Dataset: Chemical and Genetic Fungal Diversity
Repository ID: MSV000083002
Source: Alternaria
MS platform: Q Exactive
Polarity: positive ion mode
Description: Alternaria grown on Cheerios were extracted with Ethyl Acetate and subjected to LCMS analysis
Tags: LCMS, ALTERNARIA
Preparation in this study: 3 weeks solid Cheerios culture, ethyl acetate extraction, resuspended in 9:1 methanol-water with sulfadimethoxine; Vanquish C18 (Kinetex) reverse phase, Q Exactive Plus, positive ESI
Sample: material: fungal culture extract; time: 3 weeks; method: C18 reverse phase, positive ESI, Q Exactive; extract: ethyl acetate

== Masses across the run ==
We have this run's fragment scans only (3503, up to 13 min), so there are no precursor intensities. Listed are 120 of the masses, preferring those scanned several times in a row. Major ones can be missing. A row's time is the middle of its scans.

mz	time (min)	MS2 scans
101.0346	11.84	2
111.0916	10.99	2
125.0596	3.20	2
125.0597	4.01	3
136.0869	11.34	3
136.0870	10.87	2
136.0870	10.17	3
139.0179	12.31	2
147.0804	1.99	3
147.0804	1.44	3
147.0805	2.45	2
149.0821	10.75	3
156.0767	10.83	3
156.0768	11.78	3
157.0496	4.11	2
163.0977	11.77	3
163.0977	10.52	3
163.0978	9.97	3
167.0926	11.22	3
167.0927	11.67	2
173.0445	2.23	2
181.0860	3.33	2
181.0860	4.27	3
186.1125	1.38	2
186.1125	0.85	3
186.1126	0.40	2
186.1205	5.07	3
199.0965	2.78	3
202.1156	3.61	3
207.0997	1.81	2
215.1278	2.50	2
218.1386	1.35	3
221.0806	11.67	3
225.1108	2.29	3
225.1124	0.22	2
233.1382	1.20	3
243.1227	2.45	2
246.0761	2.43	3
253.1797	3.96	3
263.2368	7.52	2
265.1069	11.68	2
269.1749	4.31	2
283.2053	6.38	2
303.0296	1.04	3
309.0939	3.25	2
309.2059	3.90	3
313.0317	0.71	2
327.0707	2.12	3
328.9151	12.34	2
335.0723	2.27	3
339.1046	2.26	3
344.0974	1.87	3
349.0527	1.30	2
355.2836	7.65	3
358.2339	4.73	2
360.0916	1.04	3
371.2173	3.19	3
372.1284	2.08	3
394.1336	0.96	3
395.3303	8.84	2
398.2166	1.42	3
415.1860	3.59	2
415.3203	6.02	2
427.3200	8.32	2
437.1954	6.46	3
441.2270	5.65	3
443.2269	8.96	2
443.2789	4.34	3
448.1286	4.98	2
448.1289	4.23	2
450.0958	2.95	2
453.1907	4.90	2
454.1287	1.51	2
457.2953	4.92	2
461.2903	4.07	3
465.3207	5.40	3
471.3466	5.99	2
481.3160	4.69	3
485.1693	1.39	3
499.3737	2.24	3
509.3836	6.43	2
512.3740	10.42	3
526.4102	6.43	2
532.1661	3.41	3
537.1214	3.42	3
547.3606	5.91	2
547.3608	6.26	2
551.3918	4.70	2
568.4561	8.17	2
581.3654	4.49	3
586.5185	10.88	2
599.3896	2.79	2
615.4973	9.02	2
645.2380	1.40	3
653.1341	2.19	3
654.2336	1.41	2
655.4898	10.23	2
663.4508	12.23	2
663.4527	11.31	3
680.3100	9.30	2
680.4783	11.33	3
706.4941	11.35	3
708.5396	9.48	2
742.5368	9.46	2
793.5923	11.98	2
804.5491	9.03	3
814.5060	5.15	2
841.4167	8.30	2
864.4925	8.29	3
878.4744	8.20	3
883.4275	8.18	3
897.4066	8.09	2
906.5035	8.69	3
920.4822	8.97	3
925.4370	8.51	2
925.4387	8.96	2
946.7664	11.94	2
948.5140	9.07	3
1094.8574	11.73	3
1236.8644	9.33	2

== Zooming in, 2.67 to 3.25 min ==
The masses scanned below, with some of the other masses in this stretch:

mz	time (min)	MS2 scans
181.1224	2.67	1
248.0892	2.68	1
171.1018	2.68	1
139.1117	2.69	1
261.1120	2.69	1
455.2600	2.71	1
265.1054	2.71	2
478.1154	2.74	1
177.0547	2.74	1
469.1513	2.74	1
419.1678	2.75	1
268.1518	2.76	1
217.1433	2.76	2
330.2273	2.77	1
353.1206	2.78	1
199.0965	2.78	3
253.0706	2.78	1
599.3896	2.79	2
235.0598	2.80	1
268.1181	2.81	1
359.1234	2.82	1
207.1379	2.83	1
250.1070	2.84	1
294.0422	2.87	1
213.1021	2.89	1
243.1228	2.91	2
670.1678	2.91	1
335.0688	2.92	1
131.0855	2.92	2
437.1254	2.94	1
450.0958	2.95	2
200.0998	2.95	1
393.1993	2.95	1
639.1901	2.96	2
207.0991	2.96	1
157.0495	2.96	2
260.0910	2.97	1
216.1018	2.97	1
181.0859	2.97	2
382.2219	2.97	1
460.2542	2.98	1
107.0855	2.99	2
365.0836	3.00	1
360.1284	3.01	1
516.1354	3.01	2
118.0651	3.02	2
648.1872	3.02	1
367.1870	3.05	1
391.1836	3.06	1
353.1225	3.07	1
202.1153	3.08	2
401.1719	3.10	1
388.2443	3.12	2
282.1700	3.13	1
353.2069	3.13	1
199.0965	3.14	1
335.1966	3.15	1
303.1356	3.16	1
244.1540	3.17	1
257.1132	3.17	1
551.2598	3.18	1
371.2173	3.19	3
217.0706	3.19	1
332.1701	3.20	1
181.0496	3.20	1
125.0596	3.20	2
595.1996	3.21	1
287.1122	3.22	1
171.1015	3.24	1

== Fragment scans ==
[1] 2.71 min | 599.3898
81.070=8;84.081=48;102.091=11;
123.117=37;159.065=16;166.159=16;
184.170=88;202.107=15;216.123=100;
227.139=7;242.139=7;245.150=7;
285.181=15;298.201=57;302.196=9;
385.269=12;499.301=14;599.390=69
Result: Tentative composition C31H55N2O9+.
Annotated peaks: 81.070 C6H9+; 84.081 C5H10N+; 102.091 C5H12NO+; 123.117 C9H15+; 159.065 C7H11O4+; 166.159 C11H20N+; 184.170 C11H22NO+; 202.107 C9H16NO4+; 216.123 C10H18NO4+; 227.139 C11H19N2O3+; 242.139 C12H20NO4+; 245.150 C11H21N2O4+; 285.181 C14H25N2O4+; 298.201 C16H28NO4+; 302.196 C15H28NO5+; 385.269 C20H37N2O5+; 499.301 C25H43N2O8+ (loss of C6H12O); 599.390 C31H55N2O9+ precursor

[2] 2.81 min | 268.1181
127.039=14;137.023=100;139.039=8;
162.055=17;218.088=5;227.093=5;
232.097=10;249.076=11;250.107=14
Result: C13H18NO5+; most likely C13H17NO5 as [M+H]+. No structure assigned.
Annotated peaks: 127.039 C6H7O3+ (loss of C7H11NO2); 137.023 C7H5O3+ (loss of C6H13NO2); 139.039 C7H7O3+ (loss of C6H11NO2); 162.055 C9H8NO2+ (loss of C4H10O3); 232.097 C13H14NO3+ (loss of 2 H2O); 250.107 C13H16NO4+ (loss of H2O)

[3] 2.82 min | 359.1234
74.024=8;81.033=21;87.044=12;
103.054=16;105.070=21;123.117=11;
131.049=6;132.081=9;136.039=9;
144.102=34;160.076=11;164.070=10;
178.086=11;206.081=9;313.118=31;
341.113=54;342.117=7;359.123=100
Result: C18H19N2O6+; most likely C18H18N2O6 as [M+H]+. No structure assigned.
Annotated peaks: 74.024 C2H4NO2+; 81.033 C5H5O+; 87.044 C4H7O2+; 103.054 C8H7+; 105.070 C8H9+; 131.049 C9H7O+; 132.081 C9H10N+; 136.039 C7H6NO2+; 160.076 C10H10NO+ (loss of C8H9NO5); 164.070 C9H10NO2+ (loss of C9H9NO4); 178.086 C10H12NO2+ (loss of C8H7NO4); 206.081 C11H12NO3+ (loss of C7H7NO3); 313.118 C17H17N2O4+ (loss of CH2O2); 341.113 C18H17N2O5+ (loss of H2O); 359.123 C18H19N2O6+ precursor

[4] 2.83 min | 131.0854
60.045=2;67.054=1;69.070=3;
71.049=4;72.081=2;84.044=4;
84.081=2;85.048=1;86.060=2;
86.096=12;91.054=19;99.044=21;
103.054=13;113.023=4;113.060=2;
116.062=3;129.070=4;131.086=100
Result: Mass differences fit C2H4 to 103.054. Fragments with one fitting formula: 129.070 C10H9+, 103.054 C8H7+, 91.054 C7H7+.

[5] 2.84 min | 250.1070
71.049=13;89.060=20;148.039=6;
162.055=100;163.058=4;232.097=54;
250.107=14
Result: Appears at about the same time as scan 2, and the two masses fit one molecule, C13H17NO5, as [M+H]+ there and [M+H-H2O]+ here. The ion is then C13H16NO4+.
Annotated peaks: 71.049 C4H7O+ (loss of C9H9NO3); 89.060 C4H9O2+ (loss of C9H7NO2); 148.039 C8H6NO2+ (loss of C5H10O2); 162.055 C9H8NO2+ (loss of C4H8O2); 232.097 C13H14NO3+ (loss of H2O); 250.107 C13H16NO4+ precursor

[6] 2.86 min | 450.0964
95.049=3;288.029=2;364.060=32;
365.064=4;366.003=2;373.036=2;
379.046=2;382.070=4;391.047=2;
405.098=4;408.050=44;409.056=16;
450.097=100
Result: Mass differences fit C3H6 to 408.050. Fragments with one fitting formula: 95.049 C6H7O+.

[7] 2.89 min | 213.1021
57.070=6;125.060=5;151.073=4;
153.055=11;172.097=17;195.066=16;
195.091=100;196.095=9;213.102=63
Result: C13H13N2O+; most likely C13H12N2O as [M+H]+. No structure assigned.
Candidates for C13H12N2O [M+H]+, with the chance of each: 0.16 Cordysinin C, CC(O)c1nccc2c1[nH]c1ccccc12; 0.10 2-(9H-beta-Carbolin-1-yl)ethanol, OCCc1nccc2c1[nH]c1ccccc12; 0.74 none of these
Annotated peaks: 195.091 C13H11N2+ (loss of H2O); 213.102 C13H13N2O+ precursor

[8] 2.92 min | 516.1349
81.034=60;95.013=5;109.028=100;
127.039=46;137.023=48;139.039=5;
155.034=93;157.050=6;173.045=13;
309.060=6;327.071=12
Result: C21H26NO14+; most likely C21H22O14 as [M+NH4]+. No structure assigned.
Annotated peaks: 81.034 C5H5O+; 95.013 C5H3O2+; 109.028 C6H5O2+; 127.039 C6H7O3+; 137.023 C7H5O3+; 139.039 C7H7O3+; 155.034 C7H7O4+; 157.050 C7H9O4+; 173.045 C7H9O5+; 309.060 C14H13O8+; 327.071 C14H15O9+ (loss of C7H11NO5)

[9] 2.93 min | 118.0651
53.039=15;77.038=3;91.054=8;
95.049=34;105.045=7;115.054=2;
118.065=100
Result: Tentative composition C8H8N+.

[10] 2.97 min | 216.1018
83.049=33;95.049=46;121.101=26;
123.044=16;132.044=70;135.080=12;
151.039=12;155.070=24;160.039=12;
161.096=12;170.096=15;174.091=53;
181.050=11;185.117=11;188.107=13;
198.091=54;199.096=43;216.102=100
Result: The ion is C13H14NO2+.
Annotated peaks: 83.049 C5H7O+ (loss of C8H7NO); 95.049 C6H7O+ (loss of C7H7NO); 123.044 C7H7O2+ (loss of C6H7N); 132.044 C8H6NO+ (loss of C5H8O); 135.080 C9H11O+ (loss of C4H3NO); 160.039 C9H6NO2+ (loss of C4H8); 161.096 C11H13O+ (loss of C2HNO); 170.096 C12H12N+ (loss of CH2O2); 174.091 C11H12NO+ (loss of C2H2O); 188.107 C12H14NO+ (loss of CO); 198.091 C13H12NO+ (loss of H2O); 216.102 C13H14NO2+ precursor

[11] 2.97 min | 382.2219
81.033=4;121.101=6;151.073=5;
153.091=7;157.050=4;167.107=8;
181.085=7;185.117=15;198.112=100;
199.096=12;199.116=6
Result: The ion is C20H32NO6+.
Annotated peaks: 81.033 C5H5O+; 153.091 C9H13O2+; 157.050 C7H9O4+; 167.107 C10H15O2+; 185.117 C10H17O3+ (loss of C10H15NO3); 198.112 C10H16NO3+ (loss of C10H16O3); 199.096 C10H15O4+ (loss of C10H17NO2)

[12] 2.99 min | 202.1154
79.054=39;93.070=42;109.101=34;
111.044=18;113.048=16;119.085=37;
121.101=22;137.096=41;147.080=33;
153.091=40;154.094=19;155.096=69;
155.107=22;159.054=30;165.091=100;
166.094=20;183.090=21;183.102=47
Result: C10H17O4+; most likely C10H16O4 as [M+H]+. No structure assigned. The selected precursor is its M+1 isotope peak.

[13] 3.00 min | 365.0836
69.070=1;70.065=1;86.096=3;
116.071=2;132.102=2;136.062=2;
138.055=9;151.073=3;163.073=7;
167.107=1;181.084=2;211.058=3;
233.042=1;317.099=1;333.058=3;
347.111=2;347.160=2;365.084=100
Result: Mass differences fit CH4O to 333.058, C5H8O4 to 233.042. Fragments with one fitting formula: 167.107 C10H15O2+, 138.055 C7H8NO2+, 136.062 C5H6N5+, 132.102 C6H14NO2+, 116.071 C5H10NO2+, 86.096 C5H12N+, 70.065 C4H8N+, 69.070 C5H9+.

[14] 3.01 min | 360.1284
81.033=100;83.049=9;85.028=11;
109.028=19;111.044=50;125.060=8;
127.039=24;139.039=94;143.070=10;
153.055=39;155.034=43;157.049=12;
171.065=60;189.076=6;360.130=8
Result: C15H22NO9+; most likely C15H18O9 as [M+NH4]+. No structure assigned.
Annotated peaks: 81.033 C5H5O+; 83.049 C5H7O+; 85.028 C4H5O2+; 109.028 C6H5O2+; 111.044 C6H7O2+; 125.060 C7H9O2+; 127.039 C6H7O3+; 139.039 C7H7O3+; 143.070 C7H11O3+; 153.055 C8H9O3+; 155.034 C7H7O4+; 157.049 C7H9O4+; 171.065 C8H11O4+ (loss of C7H11NO5); 189.076 C8H13O5+ (loss of C7H9NO4); 360.130 C15H22NO9+ precursor

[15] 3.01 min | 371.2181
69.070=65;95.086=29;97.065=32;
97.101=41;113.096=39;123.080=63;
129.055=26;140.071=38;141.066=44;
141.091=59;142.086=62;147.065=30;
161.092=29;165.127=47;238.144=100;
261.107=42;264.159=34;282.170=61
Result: Tentative composition C18H31N2O6+. Another ion of the same compound would help confirm this.
Annotated peaks: 69.070 C5H9+; 95.086 C7H11+; 97.065 C6H9O+; 97.101 C7H13+; 113.096 C7H13O+; 123.080 C8H11O+; 129.055 C6H9O3+; 140.071 C7H10NO2+; 141.066 C6H9N2O2+; 141.091 C8H13O2+; 142.086 C7H12NO2+; 147.065 C6H11O4+; 161.092 C6H13N2O3+; 165.127 C11H17O+; 238.144 C13H20NO3+ (loss of C5H11NO3); 261.107 C10H17N2O6+ (loss of C8H14); 264.159 C15H22NO3+ (loss of C3H9NO3); 282.170 C15H24NO4+ (loss of C3H7NO2)

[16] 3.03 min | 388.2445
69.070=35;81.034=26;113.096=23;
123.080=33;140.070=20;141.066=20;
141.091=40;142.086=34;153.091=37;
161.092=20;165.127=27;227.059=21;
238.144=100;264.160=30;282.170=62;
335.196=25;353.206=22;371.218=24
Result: Tentative composition C18H34N3O6+. This scan alone may not settle the call.
Annotated peaks: 69.070 C5H9+; 81.034 C5H5O+; 113.096 C7H13O+; 123.080 C8H11O+; 140.070 C7H10NO2+; 141.066 C6H9N2O2+; 141.091 C8H13O2+; 142.086 C7H12NO2+; 153.091 C9H13O2+; 161.092 C6H13N2O3+; 165.127 C11H17O+; 238.144 C13H20NO3+ (loss of C5H14N2O3); 264.160 C15H22NO3+; 282.170 C15H24NO4+ (loss of C3H10N2O2); 335.196 C18H27N2O4+ (loss of 2 H2O + NH3); 353.206 C18H29N2O5+ (loss of H2O + NH3); 371.218 C18H31N2O6+ (loss of NH3)

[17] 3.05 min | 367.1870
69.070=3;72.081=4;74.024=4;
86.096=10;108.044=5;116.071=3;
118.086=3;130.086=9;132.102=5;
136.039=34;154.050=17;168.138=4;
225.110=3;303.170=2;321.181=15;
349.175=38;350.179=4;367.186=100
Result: C18H27N2O6+; most likely C18H26N2O6 as [M+H]+. No structure assigned.
Annotated peaks: 69.070 C5H9+; 72.081 C4H10N+; 74.024 C2H4NO2+; 86.096 C5H12N+; 108.044 C6H6NO+; 116.071 C5H10NO2+; 118.086 C5H12NO2+; 130.086 C6H12NO2+; 132.102 C6H14NO2+; 136.039 C7H6NO2+; 154.050 C7H8NO3+; 168.138 C10H18NO+ (loss of C8H9NO5); 303.170 C17H23N2O3+ (loss of CH2O2 + H2O); 321.181 C17H25N2O4+ (loss of CH2O2); 349.175 C18H25N2O5+ (loss of H2O); 367.186 C18H27N2O6+ precursor

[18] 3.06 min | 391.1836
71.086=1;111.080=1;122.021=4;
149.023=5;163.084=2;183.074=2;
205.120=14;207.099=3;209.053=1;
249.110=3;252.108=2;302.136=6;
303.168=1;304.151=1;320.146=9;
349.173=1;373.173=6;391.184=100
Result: C18H28N2NaO6+; most likely C18H28N2O6 as [M+Na]+. No structure assigned.
Annotated peaks: 71.086 C5H11+; 111.080 C7H11O+; 122.021 C4H5NNaO2+; 149.023 C8H5O3+; 163.084 C7H12N2NaO+; 183.074 C6H12N2NaO3+; 205.120 C11H18NaO2+ (loss of C7H10N2O4); 207.099 C10H16NaO3+ (loss of C8H12N2O3); 209.053 C7H10N2NaO4+ (loss of C11H18O2); 249.110 C12H18NaO4+ (loss of C6H10N2O2); 302.136 C15H21NNaO4+ (loss of C3H7NO2); 303.168 C15H24N2NaO3+ (loss of C3H4O3); 304.151 C15H23NNaO4+ (loss of C3H5NO2); 320.146 C15H23NNaO5+ (loss of C3H5NO); 349.173 C16H26N2NaO5+ (loss of C2H2O); 373.173 C18H26N2NaO5+ (loss of H2O); 391.184 C18H28N2NaO6+ precursor

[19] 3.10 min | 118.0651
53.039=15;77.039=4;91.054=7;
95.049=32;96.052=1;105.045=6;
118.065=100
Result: Tentative composition C8H8N+.

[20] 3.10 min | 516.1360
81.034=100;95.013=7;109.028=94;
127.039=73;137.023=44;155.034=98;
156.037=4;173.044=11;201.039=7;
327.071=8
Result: C21H26NO14+; most likely C21H22O14 as [M+NH4]+. No structure assigned.
Annotated peaks: 81.034 C5H5O+; 95.013 C5H3O2+; 109.028 C6H5O2+; 127.039 C6H7O3+; 137.023 C7H5O3+; 155.034 C7H7O4+; 173.044 C7H9O5+; 201.039 C8H9O6+; 327.071 C14H15O9+ (loss of C7H11NO5)

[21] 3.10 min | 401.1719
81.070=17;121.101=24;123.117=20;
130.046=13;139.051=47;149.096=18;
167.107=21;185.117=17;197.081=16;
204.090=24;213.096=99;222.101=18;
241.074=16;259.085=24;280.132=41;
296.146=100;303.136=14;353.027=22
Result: Fragments with one fitting formula: 167.107 C10H15O2+, 149.096 C10H13O+, 123.117 C9H15+, 81.070 C6H9+.

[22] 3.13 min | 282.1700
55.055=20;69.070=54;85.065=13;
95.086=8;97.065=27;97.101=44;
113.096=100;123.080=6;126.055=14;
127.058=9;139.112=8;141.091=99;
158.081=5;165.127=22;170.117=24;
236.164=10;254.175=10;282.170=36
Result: The ion is C15H24NO4+.
Annotated peaks: 55.055 C4H7+; 69.070 C5H9+; 85.065 C5H9O+ (loss of C10H15NO3); 95.086 C7H11+ (loss of C8H13NO4); 97.065 C6H9O+ (loss of C9H15NO3); 97.101 C7H13+ (loss of C8H11NO4); 113.096 C7H13O+ (loss of C8H11NO3); 123.080 C8H11O+ (loss of C7H13NO3); 126.055 C6H8NO2+ (loss of C9H16O2); 139.112 C9H15O+ (loss of C6H9NO3); 141.091 C8H13O2+ (loss of C7H11NO2); 158.081 C7H12NO3+ (loss of C8H12O); 165.127 C11H17O+ (loss of C4H7NO3); 170.117 C9H16NO2+ (loss of C6H8O2); 236.164 C14H22NO2+ (loss of CH2O2); 254.175 C14H24NO3+ (loss of CO); 282.170 C15H24NO4+ precursor

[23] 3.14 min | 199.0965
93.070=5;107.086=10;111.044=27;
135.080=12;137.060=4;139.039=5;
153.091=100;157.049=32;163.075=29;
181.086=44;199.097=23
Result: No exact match. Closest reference: Sebacic acid, O=C(O)CCCCCCCCC(=O)O ([M+H-H2O]+ 185.1172), shifted by +13.9793 (+O -H2). Ion formula C10H15O4+. The scaffold is a hypothesis.
Annotated peaks: 93.070 C7H9+ (loss of C3H6O4); 107.086 C8H11+ (loss of C2H4O4); 111.044 C6H7O2+ (loss of C4H8O2); 135.080 C9H11O+ (loss of CH2O2 + H2O); 153.091 C9H13O2+ (loss of CH2O2); 163.075 C10H11O2+ (loss of 2 H2O); 181.086 C10H13O3+ (loss of H2O); 199.097 C10H15O4+ precursor

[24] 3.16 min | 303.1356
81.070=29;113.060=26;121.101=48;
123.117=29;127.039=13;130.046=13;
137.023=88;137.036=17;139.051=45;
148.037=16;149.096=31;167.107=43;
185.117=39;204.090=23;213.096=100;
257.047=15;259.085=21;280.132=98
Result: Fragments with one fitting formula: 149.096 C10H13O+, 127.039 C6H7O3+, 123.117 C9H15+, 113.060 C6H9O2+, 81.070 C6H9+.

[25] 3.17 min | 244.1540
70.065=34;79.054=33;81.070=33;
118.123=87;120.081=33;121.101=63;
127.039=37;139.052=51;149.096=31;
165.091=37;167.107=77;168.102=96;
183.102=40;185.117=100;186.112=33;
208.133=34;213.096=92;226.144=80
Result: Tentative composition C12H22NO4+.
Annotated peaks: 70.065 C4H8N+ (loss of C8H14O4); 79.054 C6H7+ (loss of C6H15NO4); 81.070 C6H9+ (loss of C6H13NO4); 118.123 C6H16NO+ (loss of C6H6O3); 120.081 C8H10N+; 127.039 C6H7O3+ (loss of C6H15NO); 149.096 C10H13O+; 165.091 C10H13O2+; 167.107 C10H15O2+ (loss of C2H7NO2); 168.102 C9H14NO2+ (loss of C3H8O2); 183.102 C10H15O3+ (loss of C2H7NO); 185.117 C10H17O3+ (loss of C2H5NO); 186.112 C9H16NO3+ (loss of C3H6O); 208.133 C12H18NO2+ (loss of 2 H2O); 226.144 C12H20NO3+ (loss of H2O)

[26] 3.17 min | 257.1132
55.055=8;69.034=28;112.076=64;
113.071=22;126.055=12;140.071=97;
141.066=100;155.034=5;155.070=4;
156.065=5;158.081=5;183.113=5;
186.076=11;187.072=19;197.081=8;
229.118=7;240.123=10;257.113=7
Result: The ion is C11H17N2O5+.
Annotated peaks: 55.055 C4H7+; 69.034 C4H5O+ (loss of C7H12N2O4); 112.076 C6H10NO+ (loss of C5H7NO4); 113.071 C5H9N2O+ (loss of C6H8O4); 126.055 C6H8NO2+ (loss of C5H9NO3); 140.071 C7H10NO2+ (loss of C4H7NO3); 141.066 C6H9N2O2+ (loss of C5H8O3); 155.034 C7H7O4+ (loss of C4H10N2O); 155.070 C8H11O3+ (loss of C3H6N2O2); 156.065 C7H10NO3+ (loss of C4H7NO2); 158.081 C7H12NO3+ (loss of C4H5NO2); 183.113 C9H15N2O2+ (loss of C2H2O3); 186.076 C8H12NO4+ (loss of C3H5NO); 187.072 C7H11N2O4+ (loss of C4H6O); 197.081 C10H13O4+ (loss of CH4N2O); 229.118 C10H17N2O4+ (loss of CO); 257.113 C11H17N2O5+ precursor

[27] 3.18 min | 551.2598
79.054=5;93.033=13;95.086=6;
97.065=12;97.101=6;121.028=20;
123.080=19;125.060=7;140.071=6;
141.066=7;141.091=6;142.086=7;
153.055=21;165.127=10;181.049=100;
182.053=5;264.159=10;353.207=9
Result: Formula candidates: C27H39N2O10+ 0.56. If C27H39N2O10+: assigned product ions: 353.207 C18H29N2O5+, 264.159 C15H22NO3+, 181.049 C9H9O4+, 165.127 C11H17O+, 153.055 C8H9O3+, 142.086 C7H12NO2+, 141.091 C8H13O2+, 141.066 C6H9N2O2+, 140.071 C7H10NO2+, 125.060 C7H9O2+, 123.080 C8H11O+, 121.028 C7H5O2+, 97.101 C7H13+, 97.065 C6H9O+, 95.086 C7H11+, 93.033 C6H5O+, 79.054 C6H7+.

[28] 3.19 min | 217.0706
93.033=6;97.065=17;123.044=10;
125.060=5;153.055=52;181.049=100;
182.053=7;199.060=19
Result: C9H13O6+; most likely C9H12O6 as [M+H]+. No structure assigned.
Annotated peaks: 93.033 C6H5O+ (loss of C3H8O5); 97.065 C6H9O+ (loss of C3H4O5); 123.044 C7H7O2+ (loss of C2H6O4); 125.060 C7H9O2+ (loss of C2H4O4); 153.055 C8H9O3+ (loss of CH2O2 + H2O); 181.049 C9H9O4+ (loss of 2 H2O); 199.060 C9H11O5+ (loss of H2O)

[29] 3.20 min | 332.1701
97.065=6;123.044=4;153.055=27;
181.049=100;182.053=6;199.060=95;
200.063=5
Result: Tentative composition C15H26NO7+.
Annotated peaks: 97.065 C6H9O+; 123.044 C7H7O2+; 153.055 C8H9O3+ (loss of C7H17NO4); 181.049 C9H9O4+; 199.060 C9H11O5+ (loss of C6H15NO2)

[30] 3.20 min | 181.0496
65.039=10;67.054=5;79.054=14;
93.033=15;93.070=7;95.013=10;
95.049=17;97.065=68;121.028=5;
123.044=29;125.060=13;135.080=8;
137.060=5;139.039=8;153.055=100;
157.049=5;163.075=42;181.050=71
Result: Elutes with scan 28, and the two masses fit one molecule, C9H12O6, as [M+H]+ there and [M+H-2H2O]+ here. The ion is then C9H9O4+.
Annotated peaks: 65.039 C5H5+ (loss of C4H4O4); 67.054 C5H7+ (loss of C4H2O4); 79.054 C6H7+ (loss of C3H2O4); 93.033 C6H5O+ (loss of C3H4O3); 93.070 C7H9+ (loss of C2O4); 95.013 C5H3O2+ (loss of C4H6O2); 95.049 C6H7O+ (loss of C3H2O3); 97.065 C6H9O+ (loss of C3O3); 121.028 C7H5O2+ (loss of C2H4O2); 123.044 C7H7O2+ (loss of C2H2O2); 125.060 C7H9O2+ (loss of C2O2); 137.060 C8H9O2+ (loss of CO2); 139.039 C7H7O3+ (loss of C2H2O); 153.055 C8H9O3+ (loss of CO); 181.050 C9H9O4+ precursor

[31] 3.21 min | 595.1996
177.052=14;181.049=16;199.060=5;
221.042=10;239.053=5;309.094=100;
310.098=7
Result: Tentative composition C26H36NaO14+.
Annotated peaks: 177.052 C8H10NaO3+; 181.049 C9H9O4+; 199.060 C9H11O5+; 221.042 C9H10NaO5+; 239.053 C9H12NaO6+; 309.094 C13H18NaO7+

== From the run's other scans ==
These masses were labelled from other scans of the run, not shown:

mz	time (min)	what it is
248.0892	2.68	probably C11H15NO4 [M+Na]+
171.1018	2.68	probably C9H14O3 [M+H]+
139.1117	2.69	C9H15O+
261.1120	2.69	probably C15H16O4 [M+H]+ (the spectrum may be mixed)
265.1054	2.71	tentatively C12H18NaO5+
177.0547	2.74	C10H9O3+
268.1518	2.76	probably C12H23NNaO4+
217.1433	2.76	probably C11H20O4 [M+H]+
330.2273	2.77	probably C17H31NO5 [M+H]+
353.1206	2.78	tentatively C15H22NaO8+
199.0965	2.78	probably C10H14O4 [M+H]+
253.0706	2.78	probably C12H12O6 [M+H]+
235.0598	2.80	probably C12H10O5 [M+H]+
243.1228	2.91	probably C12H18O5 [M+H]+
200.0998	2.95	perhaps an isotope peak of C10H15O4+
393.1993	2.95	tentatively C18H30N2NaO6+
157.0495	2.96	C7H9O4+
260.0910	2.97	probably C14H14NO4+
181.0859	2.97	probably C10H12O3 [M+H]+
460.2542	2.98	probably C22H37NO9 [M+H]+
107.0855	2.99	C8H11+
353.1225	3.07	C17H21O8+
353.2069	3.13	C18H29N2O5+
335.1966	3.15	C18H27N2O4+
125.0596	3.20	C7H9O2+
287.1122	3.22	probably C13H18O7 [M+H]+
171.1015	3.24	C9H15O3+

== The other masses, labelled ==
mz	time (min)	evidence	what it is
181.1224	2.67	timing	probably [M+H-2H2O]+ of the molecule that gives 217.1433 (C11H20O4)
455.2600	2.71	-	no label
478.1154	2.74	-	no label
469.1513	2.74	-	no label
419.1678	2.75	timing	probably [2M+Na]+ of the molecule that gives 199.0965 (C10H14O4)
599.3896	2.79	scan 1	tentatively C31H55N2O9+
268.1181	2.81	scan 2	probably C13H17NO5 [M+H]+
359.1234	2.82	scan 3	probably C18H18N2O6 [M+H]+
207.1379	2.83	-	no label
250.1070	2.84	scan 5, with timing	probably [M+H-H2O]+ of the molecule that gives 268.1181 (C13H17NO5)
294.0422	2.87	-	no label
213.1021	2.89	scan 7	probably C13H12N2O [M+H]+
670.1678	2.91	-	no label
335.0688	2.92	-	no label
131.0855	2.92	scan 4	no label
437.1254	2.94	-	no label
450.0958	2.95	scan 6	no label
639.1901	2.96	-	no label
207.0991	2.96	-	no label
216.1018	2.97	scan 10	C13H14NO2+
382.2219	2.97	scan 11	C20H32NO6+
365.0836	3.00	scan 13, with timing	probably [M+Na]+ of the molecule that gives 360.1284 (C15H18O9)
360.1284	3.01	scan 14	probably C15H18O9 [M+NH4]+
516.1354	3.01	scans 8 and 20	probably C21H22O14 [M+NH4]+
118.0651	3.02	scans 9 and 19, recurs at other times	tentatively C8H8N+ (perhaps background, or a peak's tail)
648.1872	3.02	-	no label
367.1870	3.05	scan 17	probably C18H26N2O6 [M+H]+
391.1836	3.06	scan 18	probably C18H28N2O6 [M+Na]+
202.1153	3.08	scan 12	perhaps an isotope peak of C10H17O4+
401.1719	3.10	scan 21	no label
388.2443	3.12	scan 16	tentatively C18H34N3O6+
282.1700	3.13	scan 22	C15H24NO4+
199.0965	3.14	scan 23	C10H15O4+
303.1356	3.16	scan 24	no label
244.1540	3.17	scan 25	tentatively C12H22NO4+
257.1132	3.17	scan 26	C11H17N2O5+
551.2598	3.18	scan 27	no label
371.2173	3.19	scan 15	tentatively C18H31N2O6+
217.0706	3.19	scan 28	probably C9H12O6 [M+H]+
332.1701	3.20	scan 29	tentatively C15H26NO7+
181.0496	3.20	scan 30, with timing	probably [M+H-2H2O]+ of the molecule that gives 217.0706 (C9H12O6)
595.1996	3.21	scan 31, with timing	probably [2M+Na]+ of the molecule that gives 287.1122 (C13H18O7)

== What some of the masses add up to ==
- At 2.76 min, 2 masses probably come from one molecule, C11H20O4: 217.1433 [M+H]+ and 181.1224 [M+H-2H2O]+.
- At 2.78 min, 2 masses probably come from one molecule, C10H14O4: 199.0965 [M+H]+ and 419.1678 [2M+Na]+.
- At 2.81 min, 2 masses probably come from one molecule, C13H17NO5: 268.1181 [M+H]+ and 250.1070 [M+H-H2O]+.
- At 3.01 min, 2 masses probably come from one molecule, C15H18O9: 360.1284 [M+NH4]+ and 365.0836 [M+Na]+.
- At 3.19 min, 2 masses probably come from one molecule, C9H12O6: 217.0706 [M+H]+ and 181.0496 [M+H-2H2O]+.
- At 3.22 min, 2 masses probably come from one molecule, C13H18O7: 287.1122 [M+H]+ and 595.1996 [2M+Na]+.